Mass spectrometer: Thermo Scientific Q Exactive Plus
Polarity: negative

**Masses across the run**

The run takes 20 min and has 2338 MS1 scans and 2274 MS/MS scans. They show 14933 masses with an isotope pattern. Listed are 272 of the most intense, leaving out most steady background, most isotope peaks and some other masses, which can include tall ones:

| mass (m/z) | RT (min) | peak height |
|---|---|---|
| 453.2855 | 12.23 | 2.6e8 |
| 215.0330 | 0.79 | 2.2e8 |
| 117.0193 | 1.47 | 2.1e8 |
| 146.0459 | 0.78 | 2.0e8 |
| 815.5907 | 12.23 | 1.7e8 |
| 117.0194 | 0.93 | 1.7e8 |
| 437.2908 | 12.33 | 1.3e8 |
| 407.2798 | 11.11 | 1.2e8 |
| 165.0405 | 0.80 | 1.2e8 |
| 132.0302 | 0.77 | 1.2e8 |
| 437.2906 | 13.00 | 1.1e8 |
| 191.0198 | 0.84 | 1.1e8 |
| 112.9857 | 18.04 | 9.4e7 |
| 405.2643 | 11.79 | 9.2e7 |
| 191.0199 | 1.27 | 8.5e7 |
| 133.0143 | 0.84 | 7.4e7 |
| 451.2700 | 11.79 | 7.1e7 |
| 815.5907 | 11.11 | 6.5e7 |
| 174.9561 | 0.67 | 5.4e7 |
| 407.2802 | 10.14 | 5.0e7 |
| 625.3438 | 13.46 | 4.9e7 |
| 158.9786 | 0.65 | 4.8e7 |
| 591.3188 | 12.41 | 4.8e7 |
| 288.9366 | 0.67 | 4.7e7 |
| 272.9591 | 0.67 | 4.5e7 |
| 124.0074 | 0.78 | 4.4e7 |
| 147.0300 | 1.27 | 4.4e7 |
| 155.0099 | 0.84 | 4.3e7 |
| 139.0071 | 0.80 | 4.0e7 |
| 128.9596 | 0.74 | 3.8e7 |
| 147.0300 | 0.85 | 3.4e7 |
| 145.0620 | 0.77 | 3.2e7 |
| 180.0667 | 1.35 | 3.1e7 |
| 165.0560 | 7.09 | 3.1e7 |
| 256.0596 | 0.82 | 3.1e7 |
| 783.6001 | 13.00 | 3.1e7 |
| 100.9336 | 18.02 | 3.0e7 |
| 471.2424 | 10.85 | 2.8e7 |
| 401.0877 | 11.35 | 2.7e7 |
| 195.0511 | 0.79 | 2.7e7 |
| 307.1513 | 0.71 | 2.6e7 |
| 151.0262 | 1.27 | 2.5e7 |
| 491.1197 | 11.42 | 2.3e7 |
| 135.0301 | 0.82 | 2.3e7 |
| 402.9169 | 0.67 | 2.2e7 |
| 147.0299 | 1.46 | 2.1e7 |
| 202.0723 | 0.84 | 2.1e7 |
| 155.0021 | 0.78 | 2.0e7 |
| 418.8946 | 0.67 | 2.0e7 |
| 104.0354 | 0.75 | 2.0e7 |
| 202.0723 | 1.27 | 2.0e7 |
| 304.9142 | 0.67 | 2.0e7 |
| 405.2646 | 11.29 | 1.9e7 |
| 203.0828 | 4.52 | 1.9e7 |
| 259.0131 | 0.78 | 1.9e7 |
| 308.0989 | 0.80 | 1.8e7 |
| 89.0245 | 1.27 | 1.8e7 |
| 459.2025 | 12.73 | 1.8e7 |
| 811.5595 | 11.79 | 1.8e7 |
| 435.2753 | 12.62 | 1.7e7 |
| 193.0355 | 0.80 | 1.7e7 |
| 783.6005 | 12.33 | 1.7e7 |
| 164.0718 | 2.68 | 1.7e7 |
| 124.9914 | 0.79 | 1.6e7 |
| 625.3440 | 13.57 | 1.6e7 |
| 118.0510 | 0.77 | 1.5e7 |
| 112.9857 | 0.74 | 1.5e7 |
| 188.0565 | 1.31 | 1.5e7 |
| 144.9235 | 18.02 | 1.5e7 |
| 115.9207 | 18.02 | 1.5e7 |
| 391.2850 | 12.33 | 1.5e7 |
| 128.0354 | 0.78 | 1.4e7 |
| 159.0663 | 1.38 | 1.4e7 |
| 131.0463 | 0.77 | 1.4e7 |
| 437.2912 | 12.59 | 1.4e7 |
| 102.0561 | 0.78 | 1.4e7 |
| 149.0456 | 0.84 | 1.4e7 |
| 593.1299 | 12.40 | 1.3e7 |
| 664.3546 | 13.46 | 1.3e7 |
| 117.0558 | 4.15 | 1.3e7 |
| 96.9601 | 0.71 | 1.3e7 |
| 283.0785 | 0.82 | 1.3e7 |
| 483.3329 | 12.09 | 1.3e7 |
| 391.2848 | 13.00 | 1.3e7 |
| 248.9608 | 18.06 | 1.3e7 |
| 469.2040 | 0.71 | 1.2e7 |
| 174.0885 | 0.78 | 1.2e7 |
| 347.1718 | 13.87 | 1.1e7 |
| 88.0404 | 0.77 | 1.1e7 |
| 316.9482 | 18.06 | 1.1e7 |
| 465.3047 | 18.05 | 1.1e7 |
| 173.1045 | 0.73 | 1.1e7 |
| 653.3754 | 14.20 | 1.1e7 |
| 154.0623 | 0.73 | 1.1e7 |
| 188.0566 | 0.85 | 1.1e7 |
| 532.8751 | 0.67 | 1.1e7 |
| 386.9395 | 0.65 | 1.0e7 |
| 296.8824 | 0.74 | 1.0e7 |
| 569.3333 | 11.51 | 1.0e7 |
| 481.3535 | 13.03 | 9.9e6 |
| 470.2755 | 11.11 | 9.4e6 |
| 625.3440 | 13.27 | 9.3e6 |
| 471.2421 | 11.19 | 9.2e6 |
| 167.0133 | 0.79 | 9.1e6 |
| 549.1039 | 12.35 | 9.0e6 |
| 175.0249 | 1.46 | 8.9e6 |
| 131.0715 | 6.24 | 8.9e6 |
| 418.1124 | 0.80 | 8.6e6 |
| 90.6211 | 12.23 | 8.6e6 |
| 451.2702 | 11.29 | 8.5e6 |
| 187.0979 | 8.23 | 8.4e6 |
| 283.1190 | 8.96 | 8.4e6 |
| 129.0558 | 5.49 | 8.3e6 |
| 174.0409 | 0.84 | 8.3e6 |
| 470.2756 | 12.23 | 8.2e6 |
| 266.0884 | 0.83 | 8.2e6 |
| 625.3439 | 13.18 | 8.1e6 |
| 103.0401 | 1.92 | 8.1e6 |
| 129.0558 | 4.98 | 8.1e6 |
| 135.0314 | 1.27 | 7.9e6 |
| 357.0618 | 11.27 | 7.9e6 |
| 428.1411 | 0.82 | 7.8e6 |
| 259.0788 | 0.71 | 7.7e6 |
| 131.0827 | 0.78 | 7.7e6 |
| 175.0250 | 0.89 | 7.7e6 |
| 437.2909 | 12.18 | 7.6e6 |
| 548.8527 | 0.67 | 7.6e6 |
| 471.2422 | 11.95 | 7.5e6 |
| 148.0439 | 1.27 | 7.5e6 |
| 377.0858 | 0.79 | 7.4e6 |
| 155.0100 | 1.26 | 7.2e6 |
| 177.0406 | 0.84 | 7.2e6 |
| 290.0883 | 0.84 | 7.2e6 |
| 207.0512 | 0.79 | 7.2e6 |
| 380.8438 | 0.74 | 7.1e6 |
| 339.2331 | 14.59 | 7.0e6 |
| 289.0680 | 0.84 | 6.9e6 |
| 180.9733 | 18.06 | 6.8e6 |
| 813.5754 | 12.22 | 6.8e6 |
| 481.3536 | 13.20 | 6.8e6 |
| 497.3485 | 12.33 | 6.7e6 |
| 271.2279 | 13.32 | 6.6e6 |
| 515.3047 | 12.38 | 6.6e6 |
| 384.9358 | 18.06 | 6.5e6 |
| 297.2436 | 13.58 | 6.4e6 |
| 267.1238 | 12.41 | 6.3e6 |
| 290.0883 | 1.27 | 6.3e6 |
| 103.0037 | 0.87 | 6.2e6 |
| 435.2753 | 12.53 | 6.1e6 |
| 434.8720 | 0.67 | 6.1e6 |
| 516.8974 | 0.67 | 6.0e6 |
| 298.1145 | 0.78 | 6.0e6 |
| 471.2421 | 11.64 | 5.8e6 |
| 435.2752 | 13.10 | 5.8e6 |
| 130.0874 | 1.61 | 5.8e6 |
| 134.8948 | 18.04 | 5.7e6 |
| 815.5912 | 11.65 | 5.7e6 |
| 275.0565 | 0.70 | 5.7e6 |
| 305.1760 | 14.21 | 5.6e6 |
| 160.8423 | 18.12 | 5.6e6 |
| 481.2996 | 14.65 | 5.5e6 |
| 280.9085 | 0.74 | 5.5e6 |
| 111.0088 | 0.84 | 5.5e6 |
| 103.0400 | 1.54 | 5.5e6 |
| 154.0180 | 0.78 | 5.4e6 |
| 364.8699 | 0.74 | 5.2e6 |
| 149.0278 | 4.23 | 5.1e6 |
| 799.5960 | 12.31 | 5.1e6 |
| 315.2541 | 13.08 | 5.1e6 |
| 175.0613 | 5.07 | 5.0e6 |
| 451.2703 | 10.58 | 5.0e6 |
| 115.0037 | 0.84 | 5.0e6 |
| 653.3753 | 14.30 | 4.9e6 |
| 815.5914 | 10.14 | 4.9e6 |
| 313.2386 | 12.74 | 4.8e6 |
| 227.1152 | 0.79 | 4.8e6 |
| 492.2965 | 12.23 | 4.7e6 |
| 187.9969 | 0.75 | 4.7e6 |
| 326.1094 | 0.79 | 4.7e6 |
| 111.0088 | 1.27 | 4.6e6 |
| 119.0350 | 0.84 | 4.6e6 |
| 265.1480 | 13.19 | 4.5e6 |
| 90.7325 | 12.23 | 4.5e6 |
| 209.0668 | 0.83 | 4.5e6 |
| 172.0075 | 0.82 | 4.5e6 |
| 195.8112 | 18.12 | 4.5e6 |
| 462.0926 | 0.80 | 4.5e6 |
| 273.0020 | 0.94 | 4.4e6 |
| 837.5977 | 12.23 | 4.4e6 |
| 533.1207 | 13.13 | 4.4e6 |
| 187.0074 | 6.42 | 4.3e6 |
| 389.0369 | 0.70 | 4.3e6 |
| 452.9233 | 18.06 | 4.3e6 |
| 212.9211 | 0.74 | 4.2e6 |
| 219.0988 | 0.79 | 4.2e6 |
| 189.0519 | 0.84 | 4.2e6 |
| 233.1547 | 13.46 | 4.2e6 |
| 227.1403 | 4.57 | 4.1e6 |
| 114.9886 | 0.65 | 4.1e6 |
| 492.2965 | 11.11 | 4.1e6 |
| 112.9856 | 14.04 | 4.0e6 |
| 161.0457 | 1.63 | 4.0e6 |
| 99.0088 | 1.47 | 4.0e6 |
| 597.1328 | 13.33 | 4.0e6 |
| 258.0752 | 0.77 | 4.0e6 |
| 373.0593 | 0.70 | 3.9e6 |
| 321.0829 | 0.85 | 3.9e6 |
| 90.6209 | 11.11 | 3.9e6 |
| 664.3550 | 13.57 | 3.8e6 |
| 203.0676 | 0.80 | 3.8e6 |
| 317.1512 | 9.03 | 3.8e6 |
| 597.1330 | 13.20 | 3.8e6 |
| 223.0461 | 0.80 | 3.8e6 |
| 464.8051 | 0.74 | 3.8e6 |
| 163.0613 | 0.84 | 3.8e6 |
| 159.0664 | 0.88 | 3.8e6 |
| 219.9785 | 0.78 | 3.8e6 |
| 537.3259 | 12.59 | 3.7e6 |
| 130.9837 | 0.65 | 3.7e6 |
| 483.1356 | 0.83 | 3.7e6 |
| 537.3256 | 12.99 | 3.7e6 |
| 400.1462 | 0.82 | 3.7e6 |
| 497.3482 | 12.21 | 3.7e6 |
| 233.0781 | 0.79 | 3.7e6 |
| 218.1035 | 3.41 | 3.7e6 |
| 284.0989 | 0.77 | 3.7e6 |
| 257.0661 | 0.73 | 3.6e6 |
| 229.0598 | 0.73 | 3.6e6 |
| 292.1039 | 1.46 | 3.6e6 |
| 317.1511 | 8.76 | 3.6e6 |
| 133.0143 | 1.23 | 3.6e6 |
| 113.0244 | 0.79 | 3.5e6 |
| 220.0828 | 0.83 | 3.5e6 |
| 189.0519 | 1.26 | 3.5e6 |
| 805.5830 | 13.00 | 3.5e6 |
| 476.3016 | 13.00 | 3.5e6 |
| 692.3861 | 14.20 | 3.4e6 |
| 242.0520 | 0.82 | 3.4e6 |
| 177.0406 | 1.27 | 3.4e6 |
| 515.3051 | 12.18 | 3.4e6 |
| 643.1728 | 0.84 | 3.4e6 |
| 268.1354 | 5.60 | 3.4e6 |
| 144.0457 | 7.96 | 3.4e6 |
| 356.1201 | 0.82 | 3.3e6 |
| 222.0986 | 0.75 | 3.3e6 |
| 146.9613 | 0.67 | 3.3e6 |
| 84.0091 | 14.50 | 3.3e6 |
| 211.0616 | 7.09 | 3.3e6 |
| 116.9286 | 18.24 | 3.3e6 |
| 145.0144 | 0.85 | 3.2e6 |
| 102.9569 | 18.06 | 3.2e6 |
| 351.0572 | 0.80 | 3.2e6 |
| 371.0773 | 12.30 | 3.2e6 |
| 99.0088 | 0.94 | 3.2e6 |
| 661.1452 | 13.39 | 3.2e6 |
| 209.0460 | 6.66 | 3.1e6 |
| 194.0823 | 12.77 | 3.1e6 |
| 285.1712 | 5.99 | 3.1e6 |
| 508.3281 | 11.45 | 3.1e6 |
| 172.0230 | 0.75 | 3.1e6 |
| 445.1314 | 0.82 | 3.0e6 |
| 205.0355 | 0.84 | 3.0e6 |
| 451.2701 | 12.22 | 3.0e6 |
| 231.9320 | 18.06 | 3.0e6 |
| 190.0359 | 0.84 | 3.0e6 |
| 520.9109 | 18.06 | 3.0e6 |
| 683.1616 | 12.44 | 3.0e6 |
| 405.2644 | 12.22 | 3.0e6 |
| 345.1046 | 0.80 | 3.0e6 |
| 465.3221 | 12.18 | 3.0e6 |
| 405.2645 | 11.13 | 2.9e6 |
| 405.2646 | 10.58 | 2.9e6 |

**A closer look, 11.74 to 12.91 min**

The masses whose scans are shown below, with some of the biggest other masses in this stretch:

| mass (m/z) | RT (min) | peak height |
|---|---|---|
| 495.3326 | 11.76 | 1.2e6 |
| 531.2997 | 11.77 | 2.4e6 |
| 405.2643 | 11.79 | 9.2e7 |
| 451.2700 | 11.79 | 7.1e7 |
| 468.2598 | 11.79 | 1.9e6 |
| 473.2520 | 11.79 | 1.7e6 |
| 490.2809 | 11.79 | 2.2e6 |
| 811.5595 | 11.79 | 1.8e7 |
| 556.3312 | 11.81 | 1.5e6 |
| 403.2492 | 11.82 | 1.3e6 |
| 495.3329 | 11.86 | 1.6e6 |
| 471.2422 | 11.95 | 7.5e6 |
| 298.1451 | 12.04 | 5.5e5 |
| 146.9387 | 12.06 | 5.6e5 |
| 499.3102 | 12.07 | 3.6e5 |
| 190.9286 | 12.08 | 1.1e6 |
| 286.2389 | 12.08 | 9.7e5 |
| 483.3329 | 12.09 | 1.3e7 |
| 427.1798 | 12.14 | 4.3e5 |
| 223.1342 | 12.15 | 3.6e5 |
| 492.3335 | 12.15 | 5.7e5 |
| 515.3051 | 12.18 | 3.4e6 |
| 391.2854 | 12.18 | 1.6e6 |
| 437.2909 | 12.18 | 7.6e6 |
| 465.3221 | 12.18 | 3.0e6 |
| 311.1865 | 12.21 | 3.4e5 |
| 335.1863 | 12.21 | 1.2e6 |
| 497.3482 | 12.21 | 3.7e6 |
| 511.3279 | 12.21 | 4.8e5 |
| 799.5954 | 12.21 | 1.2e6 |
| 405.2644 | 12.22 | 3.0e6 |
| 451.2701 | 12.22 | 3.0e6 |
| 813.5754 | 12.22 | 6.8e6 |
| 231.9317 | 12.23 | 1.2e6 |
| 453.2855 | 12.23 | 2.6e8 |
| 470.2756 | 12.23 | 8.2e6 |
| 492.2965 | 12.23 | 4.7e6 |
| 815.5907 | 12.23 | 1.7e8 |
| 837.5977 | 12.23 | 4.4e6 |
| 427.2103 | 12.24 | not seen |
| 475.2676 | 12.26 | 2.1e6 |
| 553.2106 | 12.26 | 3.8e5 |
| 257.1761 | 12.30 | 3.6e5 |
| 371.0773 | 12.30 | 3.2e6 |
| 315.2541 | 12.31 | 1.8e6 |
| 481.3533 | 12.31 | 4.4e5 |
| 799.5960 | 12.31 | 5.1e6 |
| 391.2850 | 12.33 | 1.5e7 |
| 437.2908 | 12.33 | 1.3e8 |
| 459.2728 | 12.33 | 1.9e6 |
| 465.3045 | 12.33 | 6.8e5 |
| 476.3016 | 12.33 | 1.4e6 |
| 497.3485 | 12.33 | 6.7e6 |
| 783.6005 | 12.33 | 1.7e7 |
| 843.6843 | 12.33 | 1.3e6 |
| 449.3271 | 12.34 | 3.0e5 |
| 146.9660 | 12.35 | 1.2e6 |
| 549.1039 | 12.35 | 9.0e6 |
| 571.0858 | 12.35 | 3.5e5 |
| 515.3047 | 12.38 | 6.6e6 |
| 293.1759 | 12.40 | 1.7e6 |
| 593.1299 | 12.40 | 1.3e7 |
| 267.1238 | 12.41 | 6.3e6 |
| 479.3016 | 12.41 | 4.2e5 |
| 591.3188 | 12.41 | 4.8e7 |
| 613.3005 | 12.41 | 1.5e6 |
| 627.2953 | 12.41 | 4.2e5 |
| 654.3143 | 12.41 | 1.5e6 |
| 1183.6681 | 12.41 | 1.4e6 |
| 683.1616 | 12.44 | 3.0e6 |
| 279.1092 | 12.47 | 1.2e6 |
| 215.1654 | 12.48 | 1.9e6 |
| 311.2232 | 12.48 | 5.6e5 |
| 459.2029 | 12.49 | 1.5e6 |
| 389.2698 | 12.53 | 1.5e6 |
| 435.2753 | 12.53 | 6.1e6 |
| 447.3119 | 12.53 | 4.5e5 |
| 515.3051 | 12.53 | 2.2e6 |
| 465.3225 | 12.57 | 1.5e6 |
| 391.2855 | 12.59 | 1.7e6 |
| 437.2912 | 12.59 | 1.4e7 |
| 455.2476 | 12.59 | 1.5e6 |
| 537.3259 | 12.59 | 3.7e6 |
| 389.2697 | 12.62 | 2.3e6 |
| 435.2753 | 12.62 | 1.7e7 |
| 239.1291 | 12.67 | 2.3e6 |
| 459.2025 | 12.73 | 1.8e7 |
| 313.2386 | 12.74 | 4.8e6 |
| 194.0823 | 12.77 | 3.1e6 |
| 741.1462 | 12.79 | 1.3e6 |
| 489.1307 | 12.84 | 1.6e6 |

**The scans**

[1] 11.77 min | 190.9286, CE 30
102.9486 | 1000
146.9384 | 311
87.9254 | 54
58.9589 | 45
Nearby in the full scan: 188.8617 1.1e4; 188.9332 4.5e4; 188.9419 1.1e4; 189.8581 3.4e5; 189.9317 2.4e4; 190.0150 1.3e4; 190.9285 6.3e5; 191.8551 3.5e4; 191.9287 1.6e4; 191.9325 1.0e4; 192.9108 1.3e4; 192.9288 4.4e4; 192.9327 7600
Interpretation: Likely inorganic or metal-containing ion. Estimated probability 0.80.

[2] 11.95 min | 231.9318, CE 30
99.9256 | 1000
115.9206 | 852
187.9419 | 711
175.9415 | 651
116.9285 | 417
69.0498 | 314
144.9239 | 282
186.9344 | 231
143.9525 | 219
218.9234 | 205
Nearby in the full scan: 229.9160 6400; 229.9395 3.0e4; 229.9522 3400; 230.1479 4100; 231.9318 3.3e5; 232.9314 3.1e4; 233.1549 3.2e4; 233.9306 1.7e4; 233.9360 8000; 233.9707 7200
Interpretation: Likely inorganic or metal-containing ion. Estimated probability 0.80.

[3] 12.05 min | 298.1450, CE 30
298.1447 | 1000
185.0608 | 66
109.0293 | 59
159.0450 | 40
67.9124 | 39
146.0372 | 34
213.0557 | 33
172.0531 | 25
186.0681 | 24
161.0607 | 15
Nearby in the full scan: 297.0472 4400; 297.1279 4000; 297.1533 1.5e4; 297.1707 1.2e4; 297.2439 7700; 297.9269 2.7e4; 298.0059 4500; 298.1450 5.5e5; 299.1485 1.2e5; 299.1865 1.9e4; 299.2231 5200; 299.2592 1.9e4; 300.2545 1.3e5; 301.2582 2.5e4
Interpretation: Fragments: 185.0608 C12H9O2-, 109.0293 C6H5O2-. Ion formula C18H20NO3-; adduct and structure open. Estimated probability 1.00.

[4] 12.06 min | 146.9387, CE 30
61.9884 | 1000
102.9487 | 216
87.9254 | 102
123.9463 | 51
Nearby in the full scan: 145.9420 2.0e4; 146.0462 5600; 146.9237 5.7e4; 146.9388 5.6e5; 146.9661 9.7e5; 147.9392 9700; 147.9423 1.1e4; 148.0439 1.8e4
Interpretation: Likely inorganic or metal-containing ion. Estimated probability 0.80. The spectrum may be mixed.

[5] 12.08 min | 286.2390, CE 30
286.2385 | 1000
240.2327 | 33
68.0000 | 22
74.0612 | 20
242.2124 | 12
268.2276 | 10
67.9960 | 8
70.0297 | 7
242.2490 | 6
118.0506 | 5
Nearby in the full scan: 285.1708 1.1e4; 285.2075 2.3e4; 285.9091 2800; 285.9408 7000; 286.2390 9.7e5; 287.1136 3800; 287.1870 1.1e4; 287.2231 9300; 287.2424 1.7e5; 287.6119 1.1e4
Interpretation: Assigned product ions: 268.2276 C16H30NO2-, 242.2124 C14H28NO2-, 240.2327 C15H30NO-, 74.0612 C3H8NO-. Ion formula C16H32NO3-; adduct and structure open. Estimated probability 1.00. Class: Carboxylic acids and derivatives.

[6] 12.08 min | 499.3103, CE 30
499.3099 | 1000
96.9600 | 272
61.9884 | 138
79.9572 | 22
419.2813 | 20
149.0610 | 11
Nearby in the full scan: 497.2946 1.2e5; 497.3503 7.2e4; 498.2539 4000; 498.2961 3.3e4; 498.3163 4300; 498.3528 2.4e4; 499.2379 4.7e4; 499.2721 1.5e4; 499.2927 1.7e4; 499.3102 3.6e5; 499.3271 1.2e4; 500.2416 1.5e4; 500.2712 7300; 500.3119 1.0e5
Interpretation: Assigned product ions: 149.0610 C9H9O2-, 96.9600 HO4S-. Ion formula C27H47O6S-; adduct and structure open. Estimated probability 0.97.

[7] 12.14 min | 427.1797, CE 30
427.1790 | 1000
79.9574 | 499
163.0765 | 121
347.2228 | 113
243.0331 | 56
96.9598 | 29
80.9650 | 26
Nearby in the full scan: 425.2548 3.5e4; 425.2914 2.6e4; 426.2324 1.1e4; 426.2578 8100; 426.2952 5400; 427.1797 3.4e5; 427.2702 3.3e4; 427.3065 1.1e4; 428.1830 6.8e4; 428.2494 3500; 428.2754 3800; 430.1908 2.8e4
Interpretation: Assigned product ions: 347.2228 C21H31O4-, 243.0331 C10H11O5S-, 163.0765 C10H11O2-. Likely formula C21H32O7S ([M-H]-, ion C21H31O7S-). Estimated probability 0.98.
Ranked candidates for C21H32O7S [M-H]-:
  Cc1c(C)c2c(c(C)c1OS(=O)(=O)O)CCC(C)(CCCC(C)CCC(=O)O)O2 (in silico) 19%
  none of these 81%

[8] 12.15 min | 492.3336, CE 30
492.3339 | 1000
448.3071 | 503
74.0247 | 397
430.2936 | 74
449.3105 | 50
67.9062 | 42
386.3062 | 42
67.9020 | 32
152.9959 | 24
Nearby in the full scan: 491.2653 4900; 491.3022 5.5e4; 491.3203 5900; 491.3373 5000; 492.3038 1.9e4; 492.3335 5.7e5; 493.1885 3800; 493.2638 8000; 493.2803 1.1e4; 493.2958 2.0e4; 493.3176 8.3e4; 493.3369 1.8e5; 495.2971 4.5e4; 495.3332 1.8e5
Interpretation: Peaks explained: 448.3071 C26H42NO5-, 386.3062 C25H40NO2-, 74.0247 C2H4NO2-. Likely formula C28H47NO6 ([M-H]-, ion C28H46NO6-). Estimated probability 0.99.
Ranked candidates for C28H47NO6 [M-H]-:
  Thr-UDCA, CC(O)C(NC(=O)CCC(C)C1CCC2C3C(O)CC4CC(O)CCC4(C)C3CCC12C)C(=O)O 11%
  Thr-HDCA, CC(O)C(NC(=O)CCC(C)C1CCC2C3CC(O)C4CC(O)CCC4(C)C3CCC12C)C(=O)O (in silico) 3%
  none of these 86%

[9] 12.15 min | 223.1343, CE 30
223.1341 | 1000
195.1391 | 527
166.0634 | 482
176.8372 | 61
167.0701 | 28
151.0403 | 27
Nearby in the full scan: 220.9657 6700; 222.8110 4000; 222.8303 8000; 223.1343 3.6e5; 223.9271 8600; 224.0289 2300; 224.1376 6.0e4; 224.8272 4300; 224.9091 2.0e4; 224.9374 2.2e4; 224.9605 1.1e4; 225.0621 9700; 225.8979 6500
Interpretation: Likely formula C13H20O3 ([M-H]-, ion C13H19O3-). Estimated probability 0.99.

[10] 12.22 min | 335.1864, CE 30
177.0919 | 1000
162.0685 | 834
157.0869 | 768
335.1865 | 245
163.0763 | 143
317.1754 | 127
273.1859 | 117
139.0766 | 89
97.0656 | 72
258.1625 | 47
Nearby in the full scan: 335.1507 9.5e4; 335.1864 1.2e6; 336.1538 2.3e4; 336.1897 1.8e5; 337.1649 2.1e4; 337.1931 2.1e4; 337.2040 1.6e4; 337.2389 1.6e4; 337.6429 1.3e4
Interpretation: Fragments: 177.0919 C11H13O2-, 163.0763 C10H11O2-, 157.0869 C8H13O3-. Ion formula C19H27O5-; adduct and structure open. Estimated probability 1.00.

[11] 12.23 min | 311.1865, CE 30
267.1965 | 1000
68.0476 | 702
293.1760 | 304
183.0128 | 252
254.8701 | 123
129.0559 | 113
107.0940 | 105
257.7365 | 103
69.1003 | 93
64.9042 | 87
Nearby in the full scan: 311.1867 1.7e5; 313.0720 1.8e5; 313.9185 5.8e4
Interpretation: Peaks explained: 293.1760 C17H25O4-, 267.1965 C16H27O3-, 129.0559 C6H9O3-. Ion formula C17H27O5-; adduct and structure open. Estimated probability 0.97.
Ranked candidates for C17H28O5 [M-H]-:
  COC(C)(C)CCCC(C)CC=C(C(=O)O)C(C)=CC(=O)O 20%
  none of these 80%

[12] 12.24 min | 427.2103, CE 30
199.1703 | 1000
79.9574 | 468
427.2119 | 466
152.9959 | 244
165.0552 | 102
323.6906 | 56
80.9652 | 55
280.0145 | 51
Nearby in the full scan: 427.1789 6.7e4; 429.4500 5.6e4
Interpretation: Assigned ions: 199.1703 C12H23O2-, 165.0552 C9H9O3-, 152.9959 C3H6O5P-. A weak lead: LPG 12:0, C18H37O9P, [M-H]-. Estimated probability 0.53.

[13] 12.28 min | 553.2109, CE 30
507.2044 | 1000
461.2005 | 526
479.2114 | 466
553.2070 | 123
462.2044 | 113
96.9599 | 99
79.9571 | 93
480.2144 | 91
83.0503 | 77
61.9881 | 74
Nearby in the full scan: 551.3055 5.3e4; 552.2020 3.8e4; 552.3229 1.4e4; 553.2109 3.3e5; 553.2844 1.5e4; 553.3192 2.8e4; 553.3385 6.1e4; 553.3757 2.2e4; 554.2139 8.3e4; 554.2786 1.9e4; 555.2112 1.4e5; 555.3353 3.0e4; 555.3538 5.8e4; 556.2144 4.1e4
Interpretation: Losses from the precursor: CH2O2 to 507.2044.

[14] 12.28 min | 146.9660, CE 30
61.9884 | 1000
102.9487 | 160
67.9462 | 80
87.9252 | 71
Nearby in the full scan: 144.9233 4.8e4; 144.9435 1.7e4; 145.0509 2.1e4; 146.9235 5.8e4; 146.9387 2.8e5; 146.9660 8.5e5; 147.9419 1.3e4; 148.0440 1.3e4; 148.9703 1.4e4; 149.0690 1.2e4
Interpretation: Likely inorganic or metal-containing ion. This scan alone may not settle the call. Estimated probability 0.78.

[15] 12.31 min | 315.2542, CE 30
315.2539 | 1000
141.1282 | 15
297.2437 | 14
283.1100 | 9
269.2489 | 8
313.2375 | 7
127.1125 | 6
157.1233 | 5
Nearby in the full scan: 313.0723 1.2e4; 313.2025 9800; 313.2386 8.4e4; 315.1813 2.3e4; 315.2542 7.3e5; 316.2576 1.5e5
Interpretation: Fragment formulas: 297.2437 C18H33O3-, 269.2489 C17H33O2-, 141.1282 C9H17O-. Ion formula C18H35O4-; adduct and structure open. Estimated probability 1.00.

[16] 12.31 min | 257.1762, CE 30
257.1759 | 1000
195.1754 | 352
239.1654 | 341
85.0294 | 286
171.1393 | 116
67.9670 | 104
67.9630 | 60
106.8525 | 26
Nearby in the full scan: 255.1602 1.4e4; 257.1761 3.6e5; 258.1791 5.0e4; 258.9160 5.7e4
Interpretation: Ion formula C14H25O4-; adduct and structure open. Estimated probability 1.00.

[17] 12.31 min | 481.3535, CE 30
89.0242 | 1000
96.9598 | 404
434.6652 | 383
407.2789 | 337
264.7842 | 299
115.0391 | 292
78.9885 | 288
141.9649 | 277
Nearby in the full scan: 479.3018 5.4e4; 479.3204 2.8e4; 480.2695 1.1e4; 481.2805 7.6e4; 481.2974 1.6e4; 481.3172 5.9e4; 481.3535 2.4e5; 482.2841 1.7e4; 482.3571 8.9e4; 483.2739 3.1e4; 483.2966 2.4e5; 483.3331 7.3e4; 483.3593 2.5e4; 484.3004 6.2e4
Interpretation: Assigned ions: 407.2789 C24H39O5-, 89.0242 C3H5O3-. Ion formula probably C28H49O6-.

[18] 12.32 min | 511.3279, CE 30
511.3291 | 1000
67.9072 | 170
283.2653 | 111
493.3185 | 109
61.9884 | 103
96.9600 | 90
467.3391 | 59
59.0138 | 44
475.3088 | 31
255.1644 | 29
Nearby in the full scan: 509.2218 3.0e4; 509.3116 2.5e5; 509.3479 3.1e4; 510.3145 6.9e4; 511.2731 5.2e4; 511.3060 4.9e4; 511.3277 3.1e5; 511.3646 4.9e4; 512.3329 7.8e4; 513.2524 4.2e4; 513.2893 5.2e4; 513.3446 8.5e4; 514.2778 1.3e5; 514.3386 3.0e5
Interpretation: Ion formula probably C28H47O8-.

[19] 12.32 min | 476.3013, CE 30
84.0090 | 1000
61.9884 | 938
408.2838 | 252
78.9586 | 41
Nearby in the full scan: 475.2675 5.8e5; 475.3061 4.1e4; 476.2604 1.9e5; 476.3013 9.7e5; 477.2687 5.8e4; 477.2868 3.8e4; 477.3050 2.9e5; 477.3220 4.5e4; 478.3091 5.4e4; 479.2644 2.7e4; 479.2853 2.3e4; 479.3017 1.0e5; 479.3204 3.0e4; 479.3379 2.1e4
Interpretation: Ion formula probably C27H42NO6-. This ion alone may not settle the call. Estimated probability 0.73.

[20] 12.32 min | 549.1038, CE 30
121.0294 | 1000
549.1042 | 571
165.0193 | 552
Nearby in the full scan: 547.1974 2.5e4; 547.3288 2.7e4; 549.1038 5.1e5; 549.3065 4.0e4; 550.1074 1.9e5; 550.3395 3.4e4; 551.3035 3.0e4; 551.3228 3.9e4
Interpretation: Assigned product ions: 165.0193 C8H5O4-, 121.0294 C7H5O2-. [M-H]- of C28H22O12; a weak lead is O=C(O)c1ccc(C(=O)OCCOC(=O)c2ccc(C(=O)OCCOC(=O)c3ccc(C(=O)O)cc3)cc2)cc1 or something close to it. Estimated probability 0.50.
Ranked candidates for C28H22O12 [M-H]-:
  O=C(O)c1ccc(C(=O)OCCOC(=O)c2ccc(C(=O)OCCOC(=O)c3ccc(C(=O)O)cc3)cc2)cc1 38%
  none of these 62%

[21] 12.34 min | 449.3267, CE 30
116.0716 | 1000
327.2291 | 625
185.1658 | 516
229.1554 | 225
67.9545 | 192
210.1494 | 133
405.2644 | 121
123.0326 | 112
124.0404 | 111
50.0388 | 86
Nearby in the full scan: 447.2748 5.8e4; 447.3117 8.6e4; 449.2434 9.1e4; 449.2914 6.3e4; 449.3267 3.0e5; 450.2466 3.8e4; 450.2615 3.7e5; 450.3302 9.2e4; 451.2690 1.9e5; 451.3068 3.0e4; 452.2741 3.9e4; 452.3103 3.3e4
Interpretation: Ion formula probably C27H45O5-. This scan alone may not settle the call. Some main peaks are unassigned, so the spectrum may be mixed.

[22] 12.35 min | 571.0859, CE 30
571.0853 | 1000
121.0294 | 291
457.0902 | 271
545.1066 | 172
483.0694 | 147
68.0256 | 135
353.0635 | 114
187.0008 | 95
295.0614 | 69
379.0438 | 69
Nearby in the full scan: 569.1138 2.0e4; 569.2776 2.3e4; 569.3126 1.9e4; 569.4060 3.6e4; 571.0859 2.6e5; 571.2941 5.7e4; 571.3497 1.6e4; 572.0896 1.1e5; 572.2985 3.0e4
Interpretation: Comes out with scan 20, and the two masses fit one molecule, C28H22O12, as [M-H]- there and [M+Na-2H]- here. So this ion is probably C28H20NaO12-.

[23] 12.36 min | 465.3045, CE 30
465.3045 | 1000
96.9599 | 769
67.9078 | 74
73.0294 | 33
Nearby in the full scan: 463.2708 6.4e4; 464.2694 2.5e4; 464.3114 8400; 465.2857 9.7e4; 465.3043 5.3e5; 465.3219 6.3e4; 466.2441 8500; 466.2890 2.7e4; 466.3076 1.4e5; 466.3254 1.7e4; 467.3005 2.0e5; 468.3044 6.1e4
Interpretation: Assigned ions: 96.9599 HO4S-, 73.0294 C3H5O2-. Likely cholesterol sulfate, CC(C)CCCC(C)C1CCC2C3CC=C4CC(OS(=O)(=O)O)CCC4(C)C3CCC12C or a close isomer (C27H46O4S, [M-H]-). Estimated probability 0.82.
Ranked candidates for C27H46O4S [M-H]-:
  cholesterol sulfate, CC(C)CCCC(C)C1CCC2C3CC=C4CC(OS(=O)(=O)O)CCC4(C)C3CCC12C 42%
  CC(CCC(C)(C)C)C1CCC2C3CC=C4CC(OS(=O)(=O)O)CCC4(C)C3CCC12C 4%
  CC(C)CCCC(C)C1CC2C3CC=C4CC(OS(=O)(=O)O)CCC4(C)C3CCC2(C)C1 3%
  CC(C)CCCC(C)C1CCC2C3CC=C4CCCC(OS(=O)(=O)O)C4(C)C3CCC12C 3%
  none of these 48%

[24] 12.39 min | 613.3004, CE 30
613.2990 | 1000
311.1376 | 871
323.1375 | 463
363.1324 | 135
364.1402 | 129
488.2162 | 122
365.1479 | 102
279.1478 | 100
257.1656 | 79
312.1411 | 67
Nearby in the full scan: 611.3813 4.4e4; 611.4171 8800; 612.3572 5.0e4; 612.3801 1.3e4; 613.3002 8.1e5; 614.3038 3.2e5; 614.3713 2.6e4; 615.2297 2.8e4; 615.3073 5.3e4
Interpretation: Likely formula C33H44N4O6 ([M+Na-2H]-, ion C33H42N4NaO6-). Estimated probability 0.92. Class: Tetrapyrroles and derivatives. This ion alone may not settle the call.

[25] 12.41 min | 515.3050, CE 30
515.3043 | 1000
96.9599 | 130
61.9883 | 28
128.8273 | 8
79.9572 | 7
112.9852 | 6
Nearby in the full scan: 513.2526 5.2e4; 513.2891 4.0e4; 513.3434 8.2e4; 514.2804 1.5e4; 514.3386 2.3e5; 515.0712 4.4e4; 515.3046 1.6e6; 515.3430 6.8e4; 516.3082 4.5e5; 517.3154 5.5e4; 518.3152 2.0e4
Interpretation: Ion formula C27H47O7S-; adduct and structure open. Estimated probability 0.96.

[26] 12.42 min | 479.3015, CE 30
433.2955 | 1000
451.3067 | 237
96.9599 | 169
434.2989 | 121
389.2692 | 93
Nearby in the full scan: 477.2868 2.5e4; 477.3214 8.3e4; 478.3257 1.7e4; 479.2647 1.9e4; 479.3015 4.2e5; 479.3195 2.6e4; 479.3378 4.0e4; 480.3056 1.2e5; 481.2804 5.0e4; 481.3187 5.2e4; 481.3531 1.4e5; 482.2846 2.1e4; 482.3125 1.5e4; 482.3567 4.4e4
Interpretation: Fragment formulas: 451.3067 C26H43O6-, 433.2955 C26H41O5-, 389.2692 C24H37O4-. Ion formula C27H43O7-; adduct and structure open. Estimated probability 0.97.

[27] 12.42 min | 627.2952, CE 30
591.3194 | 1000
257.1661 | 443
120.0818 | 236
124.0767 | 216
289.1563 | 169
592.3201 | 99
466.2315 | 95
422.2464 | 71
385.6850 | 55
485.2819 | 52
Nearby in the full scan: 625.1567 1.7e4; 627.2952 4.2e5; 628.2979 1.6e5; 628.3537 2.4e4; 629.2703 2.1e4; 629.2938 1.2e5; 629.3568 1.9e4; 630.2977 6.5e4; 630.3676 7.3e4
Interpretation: Elutes with scan 24, and together they fit one molecule, C33H44N4O6, as [M+Na-2H]- there and [M+Cl]- here. The ion is then C33H44ClN4O6-.
Ranked candidates for C33H44N4O6 [M+Cl]-:
  CCC1=C(C)C(Cc2[nH]c(Cc3[nH]c(C=C4NC(=O)C(C)C4CC)c(C)c3CCC(=O)O)c(CCC(=O)O)c2C)NC1=O 24%
  CCC1=C(C)C(Cc2[nH]c(Cc3[nH]c(CC4NC(=O)C(CC)=C4C)c(C)c3CCC(=O)O)c(CCC(=O)O)c2C)NC1=O 4%
  none of these 72%

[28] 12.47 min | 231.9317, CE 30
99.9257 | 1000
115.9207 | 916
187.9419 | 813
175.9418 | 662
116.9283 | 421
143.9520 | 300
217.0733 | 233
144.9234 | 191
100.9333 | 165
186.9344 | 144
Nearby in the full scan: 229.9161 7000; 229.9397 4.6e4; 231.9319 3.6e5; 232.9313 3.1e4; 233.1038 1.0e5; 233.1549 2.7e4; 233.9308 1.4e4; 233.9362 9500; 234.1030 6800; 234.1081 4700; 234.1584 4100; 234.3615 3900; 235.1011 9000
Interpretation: Likely inorganic or metal-containing ion. Estimated probability 0.80.

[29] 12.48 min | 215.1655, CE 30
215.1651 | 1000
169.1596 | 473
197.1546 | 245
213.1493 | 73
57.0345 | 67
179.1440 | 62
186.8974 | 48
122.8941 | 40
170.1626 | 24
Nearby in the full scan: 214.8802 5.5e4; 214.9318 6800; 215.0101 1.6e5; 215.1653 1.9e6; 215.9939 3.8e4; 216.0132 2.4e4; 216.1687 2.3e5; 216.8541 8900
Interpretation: Assigned product ions: 197.1546 C12H21O2-, 169.1596 C11H21O-. Ion formula C12H23O3-; adduct and structure open. Estimated probability 1.00.

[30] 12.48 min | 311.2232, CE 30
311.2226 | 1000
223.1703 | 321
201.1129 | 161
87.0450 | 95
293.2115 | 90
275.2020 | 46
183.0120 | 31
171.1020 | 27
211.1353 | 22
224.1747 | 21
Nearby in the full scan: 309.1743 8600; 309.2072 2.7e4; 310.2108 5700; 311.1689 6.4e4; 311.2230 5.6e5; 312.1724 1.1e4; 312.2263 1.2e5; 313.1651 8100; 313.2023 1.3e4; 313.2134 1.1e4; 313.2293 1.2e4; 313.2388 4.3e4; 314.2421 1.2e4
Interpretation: Peaks explained: 293.2115 C18H29O3-, 223.1703 C14H23O2-, 201.1129 C10H17O4-, 87.0450 C4H7O2-. Ion formula C18H31O4-; adduct and structure open. Estimated probability 1.00.

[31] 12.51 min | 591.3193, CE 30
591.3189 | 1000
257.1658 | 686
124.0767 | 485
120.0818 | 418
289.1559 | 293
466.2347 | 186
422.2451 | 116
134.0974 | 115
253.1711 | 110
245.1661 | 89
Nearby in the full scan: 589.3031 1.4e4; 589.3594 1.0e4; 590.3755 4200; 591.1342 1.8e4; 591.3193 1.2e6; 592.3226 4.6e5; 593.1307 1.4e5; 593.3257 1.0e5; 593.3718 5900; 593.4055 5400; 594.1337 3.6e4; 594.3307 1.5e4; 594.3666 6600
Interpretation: Comes out with scan 24, and together they fit one molecule, C33H44N4O6, as [M+Na-2H]- there and [M-H]- here. The ion is then C33H43N4O6-.

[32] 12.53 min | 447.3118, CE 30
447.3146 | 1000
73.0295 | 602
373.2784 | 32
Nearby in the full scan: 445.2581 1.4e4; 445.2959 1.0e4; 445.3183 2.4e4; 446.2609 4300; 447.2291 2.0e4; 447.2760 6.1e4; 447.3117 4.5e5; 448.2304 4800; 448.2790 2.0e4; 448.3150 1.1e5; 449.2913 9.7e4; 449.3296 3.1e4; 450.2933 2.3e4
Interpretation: Formula candidates: C27H43O5- 0.69. Top candidate: [M-H]- of C27H44O5.

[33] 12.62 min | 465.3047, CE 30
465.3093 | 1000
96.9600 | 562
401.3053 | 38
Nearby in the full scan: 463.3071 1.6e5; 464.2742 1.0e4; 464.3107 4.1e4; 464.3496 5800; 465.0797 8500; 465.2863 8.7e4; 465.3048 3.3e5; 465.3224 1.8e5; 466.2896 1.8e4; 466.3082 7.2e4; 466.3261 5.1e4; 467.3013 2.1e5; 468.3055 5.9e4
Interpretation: Formula candidates: C27H45O4S- 0.75. Top candidate: [M-H]- of C27H46O4S. If C27H45O4S-: peaks explained: 401.3053 C26H41O3-, 96.9600 HO4S-.

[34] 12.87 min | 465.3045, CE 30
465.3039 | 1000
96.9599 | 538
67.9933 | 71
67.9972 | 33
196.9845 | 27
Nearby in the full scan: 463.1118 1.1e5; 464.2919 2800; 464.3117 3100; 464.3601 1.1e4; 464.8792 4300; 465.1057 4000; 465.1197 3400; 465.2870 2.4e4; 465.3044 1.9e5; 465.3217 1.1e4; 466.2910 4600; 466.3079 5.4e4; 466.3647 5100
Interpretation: [M-H]- of C27H46O4S; a weak lead is cholesterol sulfate, CC(C)CCCC(C)C1CCC2C3CC=C4CC(OS(=O)(=O)O)CCC4(C)C3CCC12C or something close to it. Estimated probability 0.58. Class: Steroids and steroid derivatives. This scan alone may not settle the call.
Ranked candidates for C27H46O4S [M-H]-:
  cholesterol sulfate, CC(C)CCCC(C)C1CCC2C3CC=C4CC(OS(=O)(=O)O)CCC4(C)C3CCC12C 37%
  CC(CCC(C)(C)C)C1CCC2C3CC=C4CC(OS(=O)(=O)O)CCC4(C)C3CCC12C 8%
  CC(C)CCCC(C)C1CC2C3CC=C4CC(OS(=O)(=O)O)CCC4(C)C3CCC2(C)C1 7%
  5a-cholest-7-en-3b-ol sulfate, CC(C)CCCC(C)C1CCC2C3=CCC4CC(OS(=O)(=O)O)CCC4(C)C3CCC21C 3%
  none of these 45%

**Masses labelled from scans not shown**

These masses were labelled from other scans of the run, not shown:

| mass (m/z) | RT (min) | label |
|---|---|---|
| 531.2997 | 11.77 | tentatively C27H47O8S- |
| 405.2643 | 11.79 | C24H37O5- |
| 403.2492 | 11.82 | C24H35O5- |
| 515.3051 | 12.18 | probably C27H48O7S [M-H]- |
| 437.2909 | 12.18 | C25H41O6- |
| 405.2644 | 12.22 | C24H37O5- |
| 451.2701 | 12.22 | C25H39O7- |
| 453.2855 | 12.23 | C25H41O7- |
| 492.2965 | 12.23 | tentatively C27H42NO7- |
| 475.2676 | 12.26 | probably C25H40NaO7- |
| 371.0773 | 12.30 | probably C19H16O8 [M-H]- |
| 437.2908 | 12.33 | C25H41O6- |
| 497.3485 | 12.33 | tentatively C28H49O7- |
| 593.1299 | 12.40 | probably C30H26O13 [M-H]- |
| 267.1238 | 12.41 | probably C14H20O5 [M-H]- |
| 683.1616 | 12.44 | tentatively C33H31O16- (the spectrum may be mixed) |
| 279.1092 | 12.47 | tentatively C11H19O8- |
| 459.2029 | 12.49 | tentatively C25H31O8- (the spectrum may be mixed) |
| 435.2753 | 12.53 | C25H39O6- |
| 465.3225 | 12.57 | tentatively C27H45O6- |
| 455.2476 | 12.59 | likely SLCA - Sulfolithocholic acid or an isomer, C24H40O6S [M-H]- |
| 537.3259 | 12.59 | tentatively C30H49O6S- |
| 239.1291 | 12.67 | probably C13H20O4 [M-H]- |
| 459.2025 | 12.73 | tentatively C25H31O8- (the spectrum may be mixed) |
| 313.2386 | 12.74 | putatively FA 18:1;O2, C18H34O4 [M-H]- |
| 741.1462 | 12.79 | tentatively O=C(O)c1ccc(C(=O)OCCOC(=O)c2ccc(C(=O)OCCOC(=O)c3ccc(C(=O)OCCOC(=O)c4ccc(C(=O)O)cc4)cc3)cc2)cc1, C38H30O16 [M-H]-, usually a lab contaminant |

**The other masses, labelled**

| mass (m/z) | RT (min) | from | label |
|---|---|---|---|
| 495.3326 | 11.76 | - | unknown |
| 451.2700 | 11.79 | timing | probably [M+HCOO]- of the molecule that gives 405.2643 (C24H38O5) |
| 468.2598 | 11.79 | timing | probably [M+NO3]- of the molecule that gives 405.2643 (C24H38O5) |
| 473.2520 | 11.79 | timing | probably [M-H+HCOONa]- of the molecule that gives 405.2643 (C24H38O5) |
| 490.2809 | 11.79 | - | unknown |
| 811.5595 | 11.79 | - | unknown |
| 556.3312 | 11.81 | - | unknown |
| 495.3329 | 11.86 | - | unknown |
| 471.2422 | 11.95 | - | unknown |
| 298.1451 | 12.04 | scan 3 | C18H20NO3- |
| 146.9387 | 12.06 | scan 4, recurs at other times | probably an inorganic or metal-containing ion (perhaps background, or a peak's tail) |
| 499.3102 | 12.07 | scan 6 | C27H47O6S- |
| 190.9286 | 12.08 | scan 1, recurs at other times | probably an inorganic or metal-containing ion (perhaps background, or a peak's tail) |
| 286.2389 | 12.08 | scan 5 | C16H32NO3- |
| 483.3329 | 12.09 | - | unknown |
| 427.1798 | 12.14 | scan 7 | probably C21H32O7S [M-H]- |
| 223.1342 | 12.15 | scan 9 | probably C13H20O3 [M-H]- |
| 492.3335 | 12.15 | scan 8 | probably C28H47NO6 [M-H]- |
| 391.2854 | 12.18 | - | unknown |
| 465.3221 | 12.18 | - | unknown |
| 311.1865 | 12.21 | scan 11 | C17H27O5- |
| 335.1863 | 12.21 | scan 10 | C19H27O5- |
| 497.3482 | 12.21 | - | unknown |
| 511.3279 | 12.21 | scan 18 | tentatively C28H47O8- |
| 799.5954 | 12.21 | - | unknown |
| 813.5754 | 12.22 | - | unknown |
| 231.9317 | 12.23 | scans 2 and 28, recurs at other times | probably an inorganic or metal-containing ion (perhaps background, or a peak's tail) |
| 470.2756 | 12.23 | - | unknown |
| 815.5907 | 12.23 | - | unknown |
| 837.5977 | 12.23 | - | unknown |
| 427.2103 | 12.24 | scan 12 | tentatively LPG 12:0, C18H37O9P [M-H]- (not in the survey scan, so doubtful) |
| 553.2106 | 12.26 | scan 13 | unknown |
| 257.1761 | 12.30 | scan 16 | C14H25O4- |
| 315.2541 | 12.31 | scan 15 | C18H35O4- |
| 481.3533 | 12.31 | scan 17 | tentatively C28H49O6- |
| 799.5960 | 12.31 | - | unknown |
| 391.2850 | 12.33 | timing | probably [M-H]- of the molecule that gives 437.2908 (C24H40O4) |
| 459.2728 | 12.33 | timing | probably [M-H+HCOONa]- of the molecule that gives 437.2908 (C24H40O4) |
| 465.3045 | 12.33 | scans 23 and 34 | likely cholesterol sulfate or an isomer, C27H46O4S [M-H]- |
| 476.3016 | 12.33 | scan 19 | tentatively C27H42NO6- |
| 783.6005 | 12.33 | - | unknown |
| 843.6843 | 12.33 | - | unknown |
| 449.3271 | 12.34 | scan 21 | tentatively C27H45O5- (the spectrum may be mixed) |
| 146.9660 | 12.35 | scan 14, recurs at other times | probably an inorganic or metal-containing ion (perhaps background, or a peak's tail) |
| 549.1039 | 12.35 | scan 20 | tentatively O=C(O)c1ccc(C(=O)OCCOC(=O)c2ccc(C(=O)OCCOC(=O)c3ccc(C(=O)O)cc3)cc2)cc1 or an isomer, C28H22O12 [M-H]-, usually a lab contaminant |
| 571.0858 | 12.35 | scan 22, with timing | probably [M+Na-2H]- of the molecule that gives 549.1039 (C28H22O12), usually a lab contaminant |
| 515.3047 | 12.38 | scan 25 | C27H47O7S- |
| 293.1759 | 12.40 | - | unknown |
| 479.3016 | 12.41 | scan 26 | C27H43O7- |
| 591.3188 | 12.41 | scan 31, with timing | probably [M-H]- of the molecule that gives 613.3005 (C33H44N4O6) |
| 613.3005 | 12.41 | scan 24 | probably C33H44N4O6 [M+Na-2H]- |
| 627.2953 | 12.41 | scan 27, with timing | probably [M+Cl]- of the molecule that gives 613.3005 (C33H44N4O6) |
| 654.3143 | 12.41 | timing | probably [M+NO3]- of the molecule that gives 613.3005 (C33H44N4O6) |
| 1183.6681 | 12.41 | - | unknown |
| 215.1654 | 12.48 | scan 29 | C12H23O3- |
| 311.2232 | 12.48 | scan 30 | C18H31O4- |
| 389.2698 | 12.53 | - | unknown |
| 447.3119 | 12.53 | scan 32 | unknown |
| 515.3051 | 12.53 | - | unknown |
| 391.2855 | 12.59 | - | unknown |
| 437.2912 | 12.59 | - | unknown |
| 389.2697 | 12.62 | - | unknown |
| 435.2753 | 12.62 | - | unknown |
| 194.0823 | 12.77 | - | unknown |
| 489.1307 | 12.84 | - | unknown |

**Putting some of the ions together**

- At 11.79 min, 4 masses probably come from one molecule, C24H38O5: 405.2643 [M-H]-, 451.2700 [M+HCOO]-, 468.2598 [M+NO3]- and 473.2520 [M-H+HCOONa]-.
- At 12.33 min, 3 masses probably come from one molecule, C24H40O4: 437.2908 [M+HCOO]-, 391.2850 [M-H]- and 459.2728 [M-H+HCOONa]-.
- At 12.35 min, 2 masses probably come from one molecule, tentatively O=C(O)c1ccc(C(=O)OCCOC(=O)c2ccc(C(=O)OCCOC(=O)c3ccc(C(=O)O)cc3)cc2)cc1 or an isomer (C28H22O12), usually a lab contaminant: 549.1039 [M-H]- and 571.0858 [M+Na-2H]-.
- At 12.41 min, 4 masses probably come from one molecule, C33H44N4O6: 613.3005 [M+Na-2H]-, 591.3188 [M-H]-, 627.2953 [M+Cl]- and 654.3143 [M+NO3]-.